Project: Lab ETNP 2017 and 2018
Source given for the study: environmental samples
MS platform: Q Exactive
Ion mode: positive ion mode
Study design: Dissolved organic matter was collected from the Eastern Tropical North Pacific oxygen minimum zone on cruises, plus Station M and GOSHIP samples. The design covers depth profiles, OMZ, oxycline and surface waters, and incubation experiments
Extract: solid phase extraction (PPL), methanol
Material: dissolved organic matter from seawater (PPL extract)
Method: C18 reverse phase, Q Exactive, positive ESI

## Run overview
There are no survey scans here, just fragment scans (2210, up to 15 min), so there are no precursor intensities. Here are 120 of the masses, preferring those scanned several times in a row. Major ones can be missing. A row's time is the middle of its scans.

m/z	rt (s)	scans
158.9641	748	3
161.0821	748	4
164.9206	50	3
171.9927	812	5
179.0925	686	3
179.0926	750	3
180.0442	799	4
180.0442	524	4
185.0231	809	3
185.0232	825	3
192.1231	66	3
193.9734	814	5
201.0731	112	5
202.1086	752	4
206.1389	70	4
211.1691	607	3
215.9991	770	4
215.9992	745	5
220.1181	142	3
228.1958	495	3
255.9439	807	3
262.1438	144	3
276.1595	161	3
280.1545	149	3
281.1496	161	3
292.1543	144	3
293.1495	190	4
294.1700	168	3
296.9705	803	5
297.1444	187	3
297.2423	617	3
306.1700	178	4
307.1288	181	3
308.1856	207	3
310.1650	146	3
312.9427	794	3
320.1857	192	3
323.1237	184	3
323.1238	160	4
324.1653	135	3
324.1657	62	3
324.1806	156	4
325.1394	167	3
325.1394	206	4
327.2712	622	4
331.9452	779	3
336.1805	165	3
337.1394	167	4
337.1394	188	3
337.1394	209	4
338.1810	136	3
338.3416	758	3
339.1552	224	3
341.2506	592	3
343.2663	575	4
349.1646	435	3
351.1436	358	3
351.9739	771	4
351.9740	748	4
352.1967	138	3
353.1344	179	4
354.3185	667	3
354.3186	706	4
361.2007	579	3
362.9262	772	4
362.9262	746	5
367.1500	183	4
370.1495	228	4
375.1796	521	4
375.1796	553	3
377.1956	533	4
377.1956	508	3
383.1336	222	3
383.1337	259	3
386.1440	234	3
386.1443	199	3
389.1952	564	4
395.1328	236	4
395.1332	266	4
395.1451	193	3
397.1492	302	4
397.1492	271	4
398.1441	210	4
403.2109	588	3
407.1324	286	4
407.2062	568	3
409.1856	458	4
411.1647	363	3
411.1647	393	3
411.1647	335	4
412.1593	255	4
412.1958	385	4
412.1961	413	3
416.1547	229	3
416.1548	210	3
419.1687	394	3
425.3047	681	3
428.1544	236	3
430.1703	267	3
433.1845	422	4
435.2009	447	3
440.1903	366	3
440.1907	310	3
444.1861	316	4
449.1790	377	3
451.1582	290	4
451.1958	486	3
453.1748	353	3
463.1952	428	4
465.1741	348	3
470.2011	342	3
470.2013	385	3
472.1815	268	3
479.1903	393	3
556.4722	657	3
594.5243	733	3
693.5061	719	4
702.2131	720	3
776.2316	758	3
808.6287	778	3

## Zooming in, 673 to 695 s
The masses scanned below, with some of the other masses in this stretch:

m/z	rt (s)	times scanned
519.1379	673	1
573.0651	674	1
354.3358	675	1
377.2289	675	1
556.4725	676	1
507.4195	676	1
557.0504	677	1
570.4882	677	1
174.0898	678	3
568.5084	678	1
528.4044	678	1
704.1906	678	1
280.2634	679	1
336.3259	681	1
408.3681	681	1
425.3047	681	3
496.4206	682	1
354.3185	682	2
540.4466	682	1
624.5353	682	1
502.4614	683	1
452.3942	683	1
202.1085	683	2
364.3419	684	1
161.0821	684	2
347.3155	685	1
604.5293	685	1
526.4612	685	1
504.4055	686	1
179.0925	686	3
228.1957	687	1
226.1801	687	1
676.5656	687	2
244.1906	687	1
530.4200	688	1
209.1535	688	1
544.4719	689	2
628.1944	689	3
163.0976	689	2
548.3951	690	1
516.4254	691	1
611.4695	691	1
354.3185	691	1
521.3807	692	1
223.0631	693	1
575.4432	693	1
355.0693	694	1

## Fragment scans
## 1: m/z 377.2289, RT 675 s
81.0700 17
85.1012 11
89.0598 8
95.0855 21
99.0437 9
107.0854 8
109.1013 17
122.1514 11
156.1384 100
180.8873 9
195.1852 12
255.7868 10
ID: Small ions: 156.1384 C9H18NO+, 109.1013 C8H13+, 95.0855 C7H11+, 85.1012 C6H13+, 81.0700 C6H9+. Ranked ion formulas (unconfirmed): C17H33N2O7+ 0.20.

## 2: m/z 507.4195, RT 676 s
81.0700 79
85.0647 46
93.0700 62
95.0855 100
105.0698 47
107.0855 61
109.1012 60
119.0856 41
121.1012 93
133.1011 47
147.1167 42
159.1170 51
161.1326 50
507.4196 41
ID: Formula only (level 4): ion C35H55O2+; adduct uncertain.

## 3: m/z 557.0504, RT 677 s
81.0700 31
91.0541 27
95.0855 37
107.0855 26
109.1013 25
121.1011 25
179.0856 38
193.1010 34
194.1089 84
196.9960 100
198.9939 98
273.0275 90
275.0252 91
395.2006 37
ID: Small ions: 109.1013 C8H13+, 107.0855 C8H11+, 95.0855 C7H11+, 91.0541 C7H7+, 81.0700 C6H9+. Possible markers: 91.0541 (benzyl or tropylium).

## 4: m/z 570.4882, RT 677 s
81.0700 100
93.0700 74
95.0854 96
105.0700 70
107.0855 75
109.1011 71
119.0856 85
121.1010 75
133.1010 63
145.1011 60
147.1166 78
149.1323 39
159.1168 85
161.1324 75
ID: The ion is best explained as C37H64NO3+.

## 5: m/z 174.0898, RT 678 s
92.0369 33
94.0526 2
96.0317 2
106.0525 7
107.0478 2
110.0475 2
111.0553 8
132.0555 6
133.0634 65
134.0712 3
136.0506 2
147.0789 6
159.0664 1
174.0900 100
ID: Small ions: 132.0555 C7H6N3+.

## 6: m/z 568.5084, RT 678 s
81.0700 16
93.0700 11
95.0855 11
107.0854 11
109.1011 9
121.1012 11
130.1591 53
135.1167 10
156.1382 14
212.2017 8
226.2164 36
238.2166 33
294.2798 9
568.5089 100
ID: Ion formula probably C38H66NO2+.

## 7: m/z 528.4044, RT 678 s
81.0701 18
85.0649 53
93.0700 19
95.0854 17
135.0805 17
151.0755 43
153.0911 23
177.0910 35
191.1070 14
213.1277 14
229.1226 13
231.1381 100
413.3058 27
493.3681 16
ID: Ion formula C33H54NO4+; adduct and structure open.

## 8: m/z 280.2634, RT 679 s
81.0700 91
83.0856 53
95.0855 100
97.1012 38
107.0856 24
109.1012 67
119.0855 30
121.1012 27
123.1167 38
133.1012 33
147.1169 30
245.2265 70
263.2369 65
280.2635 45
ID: Ion formula C18H34NO+; adduct and structure open. Class: Fatty Acyls.

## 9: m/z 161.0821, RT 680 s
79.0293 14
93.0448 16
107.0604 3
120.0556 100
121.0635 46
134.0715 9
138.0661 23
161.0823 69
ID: Ion formula C8H9N4+; adduct and structure open.

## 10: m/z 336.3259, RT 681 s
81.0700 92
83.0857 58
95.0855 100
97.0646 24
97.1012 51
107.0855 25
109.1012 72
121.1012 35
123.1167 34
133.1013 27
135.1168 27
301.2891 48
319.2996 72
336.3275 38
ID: Likely formula C22H41NO ([M+H]+, ion C22H42NO+).

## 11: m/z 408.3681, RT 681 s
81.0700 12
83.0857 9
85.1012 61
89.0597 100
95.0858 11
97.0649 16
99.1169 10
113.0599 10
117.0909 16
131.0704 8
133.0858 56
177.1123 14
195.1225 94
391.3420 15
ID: Losses from the precursor: NH3 to 391.3420. [M+NH4]+ of C22H46O5; a weak lead is 2-[2-[2-(2-tetradecoxyethoxy)ethoxy]ethoxy]ethanol, CCCCCCCCCCCCCCOCCOCCOCCOCCO or something close to it. Class: Organooxygen compounds.

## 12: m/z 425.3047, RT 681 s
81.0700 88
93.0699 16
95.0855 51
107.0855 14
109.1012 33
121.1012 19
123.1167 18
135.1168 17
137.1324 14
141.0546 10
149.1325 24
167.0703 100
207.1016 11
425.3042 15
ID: Ion formula C28H41O3+; adduct and structure open. Class: Prenol lipids.
Possible structures for C28H40O3 [M+H]+ (probability): COC1=CC(=O)C(C)=C(CC=C(C)CCC=C(C)CCC=C(C)CCC=C(C)C)C1=O, p=26% | something else, p=74%

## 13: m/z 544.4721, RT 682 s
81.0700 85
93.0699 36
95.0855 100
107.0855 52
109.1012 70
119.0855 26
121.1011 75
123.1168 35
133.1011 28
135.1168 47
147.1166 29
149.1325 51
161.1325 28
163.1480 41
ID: Ion formula C35H62NO3+; adduct and structure open.

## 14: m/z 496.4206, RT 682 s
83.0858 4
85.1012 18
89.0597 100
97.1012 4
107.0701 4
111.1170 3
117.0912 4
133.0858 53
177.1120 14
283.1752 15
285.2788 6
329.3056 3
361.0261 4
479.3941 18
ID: Losses from the precursor: NH3 to 479.3941. [M+NH4]+ of C26H54O7; a weak lead is 3,6,9,12,15,18-Hexaoxadotriacontan-1-ol, CCCCCCCCCCCCCCOCCOCCOCCOCCOCCOCCO or something close to it. Class: Organooxygen compounds.

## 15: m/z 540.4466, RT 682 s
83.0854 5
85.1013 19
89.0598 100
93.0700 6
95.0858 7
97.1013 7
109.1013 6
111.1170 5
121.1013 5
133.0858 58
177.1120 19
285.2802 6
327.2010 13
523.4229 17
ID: Likely formula C28H58O8 ([M+NH4]+, ion C28H62NO8+). Class: Organooxygen compounds.
Possible structures for C28H58O8 [M+NH4]+ (probability): CCCCCCCCCCCCCCOCCOCCOCCOCCOCCOCCOCCO, p=52% | something else, p=48%

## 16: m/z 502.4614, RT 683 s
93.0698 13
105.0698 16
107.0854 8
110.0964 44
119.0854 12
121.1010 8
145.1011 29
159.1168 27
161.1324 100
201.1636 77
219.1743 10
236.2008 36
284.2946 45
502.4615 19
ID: Ion formula probably C33H60NO2+.

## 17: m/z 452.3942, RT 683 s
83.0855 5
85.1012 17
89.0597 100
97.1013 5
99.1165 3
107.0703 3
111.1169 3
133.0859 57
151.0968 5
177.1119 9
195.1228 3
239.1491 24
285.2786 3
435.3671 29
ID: Losses from the precursor: NH3 to 435.3671. Likely CCCCCCCCCCCCCCOCCOCCOCCOCCOCCO or a close isomer (C24H50O6, [M+NH4]+). Class: Organooxygen compounds.

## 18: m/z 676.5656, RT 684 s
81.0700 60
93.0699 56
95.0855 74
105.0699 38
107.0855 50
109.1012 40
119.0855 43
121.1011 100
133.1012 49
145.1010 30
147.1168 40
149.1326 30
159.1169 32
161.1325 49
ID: Small ions: 121.1011 C9H13+, 107.0855 C8H11+, 95.0855 C7H11+, 93.0699 C7H9+, 81.0700 C6H9+. Ranked ion formulas (unconfirmed): C45H74NO3+ 0.76. If right, neutral C45H70O3, [M+NH4]+.

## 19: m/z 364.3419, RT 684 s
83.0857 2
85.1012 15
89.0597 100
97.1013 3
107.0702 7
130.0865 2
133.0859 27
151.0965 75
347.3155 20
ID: Losses from the precursor: NH3 to 347.3155. [M+NH4]+ of C20H42O4; a weak lead is 2-[2-(2-tetradecoxyethoxy)ethoxy]ethanol, CCCCCCCCCCCCCCOCCOCCOCCO or something close to it. Class: Organooxygen compounds.

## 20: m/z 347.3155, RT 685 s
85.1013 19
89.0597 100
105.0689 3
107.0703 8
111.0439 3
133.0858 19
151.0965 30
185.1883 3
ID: Appears at about the same time as scan 19, and together they fit one molecule, C20H42O4, as [M+NH4]+ there and [M+H]+ here. The ion is then C20H43O4+.

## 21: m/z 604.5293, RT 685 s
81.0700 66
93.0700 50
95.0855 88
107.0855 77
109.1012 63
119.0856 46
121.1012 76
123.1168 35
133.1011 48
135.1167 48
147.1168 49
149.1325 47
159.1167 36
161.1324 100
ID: Ion formula C38H70NO4+; adduct and structure open. Class: Fatty Acyls.

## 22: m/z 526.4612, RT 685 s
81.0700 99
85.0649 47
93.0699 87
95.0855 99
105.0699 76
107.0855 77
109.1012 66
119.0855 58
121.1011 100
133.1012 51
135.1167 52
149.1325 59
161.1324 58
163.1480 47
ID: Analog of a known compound (CC(C)CCCC(C)C1CCC2C3CC=C4CC(NC(C)C(=O)O)CCC4(C)C3CCC12C); mass difference +68.0626, +C5H8. 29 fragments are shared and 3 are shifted. So [M+H]+ of C35H59NO2. The scaffold is a hypothesis.

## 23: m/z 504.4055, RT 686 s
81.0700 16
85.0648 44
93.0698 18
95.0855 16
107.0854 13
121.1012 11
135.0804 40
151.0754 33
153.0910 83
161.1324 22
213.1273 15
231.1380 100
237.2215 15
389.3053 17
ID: Likely formula C31H50O4 ([M+NH4]+, ion C31H54NO4+).

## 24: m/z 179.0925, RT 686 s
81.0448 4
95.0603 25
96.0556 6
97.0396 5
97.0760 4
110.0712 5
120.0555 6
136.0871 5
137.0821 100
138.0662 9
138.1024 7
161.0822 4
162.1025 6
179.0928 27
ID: Ion formula C8H11N4O+; adduct and structure open.

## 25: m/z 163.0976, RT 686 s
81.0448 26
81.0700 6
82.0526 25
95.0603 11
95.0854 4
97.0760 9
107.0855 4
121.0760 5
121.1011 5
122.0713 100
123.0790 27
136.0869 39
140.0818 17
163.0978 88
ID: Ion formula C8H11N4+; adduct and structure open.

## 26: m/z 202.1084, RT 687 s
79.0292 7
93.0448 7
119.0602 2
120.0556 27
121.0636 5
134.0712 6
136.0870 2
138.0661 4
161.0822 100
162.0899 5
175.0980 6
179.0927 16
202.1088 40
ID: Ion formula C10H12N5+; adduct and structure open.

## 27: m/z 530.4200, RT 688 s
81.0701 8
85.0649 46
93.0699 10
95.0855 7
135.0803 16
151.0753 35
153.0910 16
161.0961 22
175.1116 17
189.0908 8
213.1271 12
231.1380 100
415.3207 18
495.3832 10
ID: Ion formula C33H56NO4+; adduct and structure open.

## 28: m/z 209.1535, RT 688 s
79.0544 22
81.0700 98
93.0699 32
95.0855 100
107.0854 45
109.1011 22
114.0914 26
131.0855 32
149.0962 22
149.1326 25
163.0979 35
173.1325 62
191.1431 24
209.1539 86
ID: Ion formula C13H21O2+; adduct and structure open.

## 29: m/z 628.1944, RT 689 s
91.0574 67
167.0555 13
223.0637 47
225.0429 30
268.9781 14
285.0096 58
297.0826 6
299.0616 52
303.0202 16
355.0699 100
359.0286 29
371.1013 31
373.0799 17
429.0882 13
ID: Likely siloxane background ion.

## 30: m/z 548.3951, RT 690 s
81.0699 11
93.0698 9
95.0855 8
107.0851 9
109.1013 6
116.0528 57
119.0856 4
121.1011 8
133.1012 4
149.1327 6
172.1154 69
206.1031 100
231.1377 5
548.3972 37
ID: Small ions: 121.1011 C9H13+, 107.0851 C8H11+, 95.0855 C7H11+, 93.0698 C7H9+, 81.0699 C6H9+.

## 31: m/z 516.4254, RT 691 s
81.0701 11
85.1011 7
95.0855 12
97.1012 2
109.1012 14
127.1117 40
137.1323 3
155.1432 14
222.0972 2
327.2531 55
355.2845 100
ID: Likely formula C29H54O6 ([M+NH4]+, ion C29H58NO6+).

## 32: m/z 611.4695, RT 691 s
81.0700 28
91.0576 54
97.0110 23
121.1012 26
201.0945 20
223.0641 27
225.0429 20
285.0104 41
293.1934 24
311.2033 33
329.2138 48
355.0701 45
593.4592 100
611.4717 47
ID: Losses from the precursor: H2O to 593.4592. Small ions: 121.1012 C9H13+, 81.0700 C6H9+.

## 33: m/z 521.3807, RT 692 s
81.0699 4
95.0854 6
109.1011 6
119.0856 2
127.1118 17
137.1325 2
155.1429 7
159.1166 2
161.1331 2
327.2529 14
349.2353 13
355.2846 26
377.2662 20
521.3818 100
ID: Comes out with scan 31, and the two masses fit one molecule, C29H54O6, as [M+NH4]+ there and [M+Na]+ here. The ion is then C29H54NaO6+.

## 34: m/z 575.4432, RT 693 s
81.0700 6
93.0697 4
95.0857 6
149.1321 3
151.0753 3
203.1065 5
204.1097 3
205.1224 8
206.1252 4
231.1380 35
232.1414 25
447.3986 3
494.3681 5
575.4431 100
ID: Small ions: 151.0753 C9H11O2+, 149.1321 C11H17+, 95.0857 C7H11+, 93.0697 C7H9+, 81.0700 C6H9+.

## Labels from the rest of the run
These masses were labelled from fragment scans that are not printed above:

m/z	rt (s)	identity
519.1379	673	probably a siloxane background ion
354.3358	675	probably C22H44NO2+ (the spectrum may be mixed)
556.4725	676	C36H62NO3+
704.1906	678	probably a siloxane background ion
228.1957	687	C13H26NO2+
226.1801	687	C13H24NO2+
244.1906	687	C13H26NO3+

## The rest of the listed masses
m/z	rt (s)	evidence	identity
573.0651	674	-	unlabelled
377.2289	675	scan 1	unlabelled
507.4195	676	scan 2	C35H55O2+
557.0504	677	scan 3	unlabelled
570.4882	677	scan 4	C37H64NO3+
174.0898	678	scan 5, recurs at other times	unlabelled (perhaps background, or a peak's tail)
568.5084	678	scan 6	tentatively C38H66NO2+
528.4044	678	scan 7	C33H54NO4+
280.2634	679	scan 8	C18H34NO+
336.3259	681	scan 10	probably C22H41NO [M+H]+
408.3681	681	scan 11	tentatively 2-[2-[2-(2-tetradecoxyethoxy)ethoxy]ethoxy]ethanol or an isomer, C22H46O5 [M+NH4]+, usually a lab contaminant
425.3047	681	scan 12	C28H41O3+
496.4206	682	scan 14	tentatively 3,6,9,12,15,18-Hexaoxadotriacontan-1-ol or an isomer, C26H54O7 [M+NH4]+, usually a lab contaminant
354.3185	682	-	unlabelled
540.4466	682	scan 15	probably C28H58O8 [M+NH4]+, in a PEG-type series, so probably a contaminant
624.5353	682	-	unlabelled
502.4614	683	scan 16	tentatively C33H60NO2+
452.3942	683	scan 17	likely CCCCCCCCCCCCCCOCCOCCOCCOCCOCCO or an isomer, C24H50O6 [M+NH4]+, usually a lab contaminant
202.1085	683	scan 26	C10H12N5+
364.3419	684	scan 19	tentatively 2-[2-(2-tetradecoxyethoxy)ethoxy]ethanol or an isomer, C20H42O4 [M+NH4]+, usually a lab contaminant
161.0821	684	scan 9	C8H9N4+
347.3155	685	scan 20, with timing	probably [M+H]+ of the molecule that gives 364.3419 (tentatively 2-[2-(2-tetradecoxyethoxy)ethoxy]ethanol or an isomer), usually a lab contaminant
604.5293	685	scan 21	C38H70NO4+
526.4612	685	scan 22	probably C35H59NO2 [M+H]+
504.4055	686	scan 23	probably C31H50O4 [M+NH4]+
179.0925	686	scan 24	C8H11N4O+
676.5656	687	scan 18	unlabelled
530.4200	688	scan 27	C33H56NO4+
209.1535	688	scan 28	C13H21O2+
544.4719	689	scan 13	C35H62NO3+
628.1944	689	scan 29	probably a siloxane background ion
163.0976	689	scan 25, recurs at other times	C8H11N4+ (perhaps background, or a peak's tail)
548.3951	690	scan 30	unlabelled
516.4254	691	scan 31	probably C29H54O6 [M+NH4]+
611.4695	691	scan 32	unlabelled
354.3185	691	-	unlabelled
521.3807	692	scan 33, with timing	probably [M+Na]+ of the molecule that gives 516.4254 (C29H54O6)
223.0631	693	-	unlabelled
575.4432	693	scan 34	unlabelled
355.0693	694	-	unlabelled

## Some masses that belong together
- At 684 s, 2 masses probably come from one molecule, tentatively 2-[2-(2-tetradecoxyethoxy)ethoxy]ethanol or an isomer (C20H42O4), usually a lab contaminant: 364.3419 [M+NH4]+ and 347.3155 [M+H]+.
- At 691 s, 2 masses probably come from one molecule, C29H54O6: 516.4254 [M+NH4]+ and 521.3807 [M+Na]+.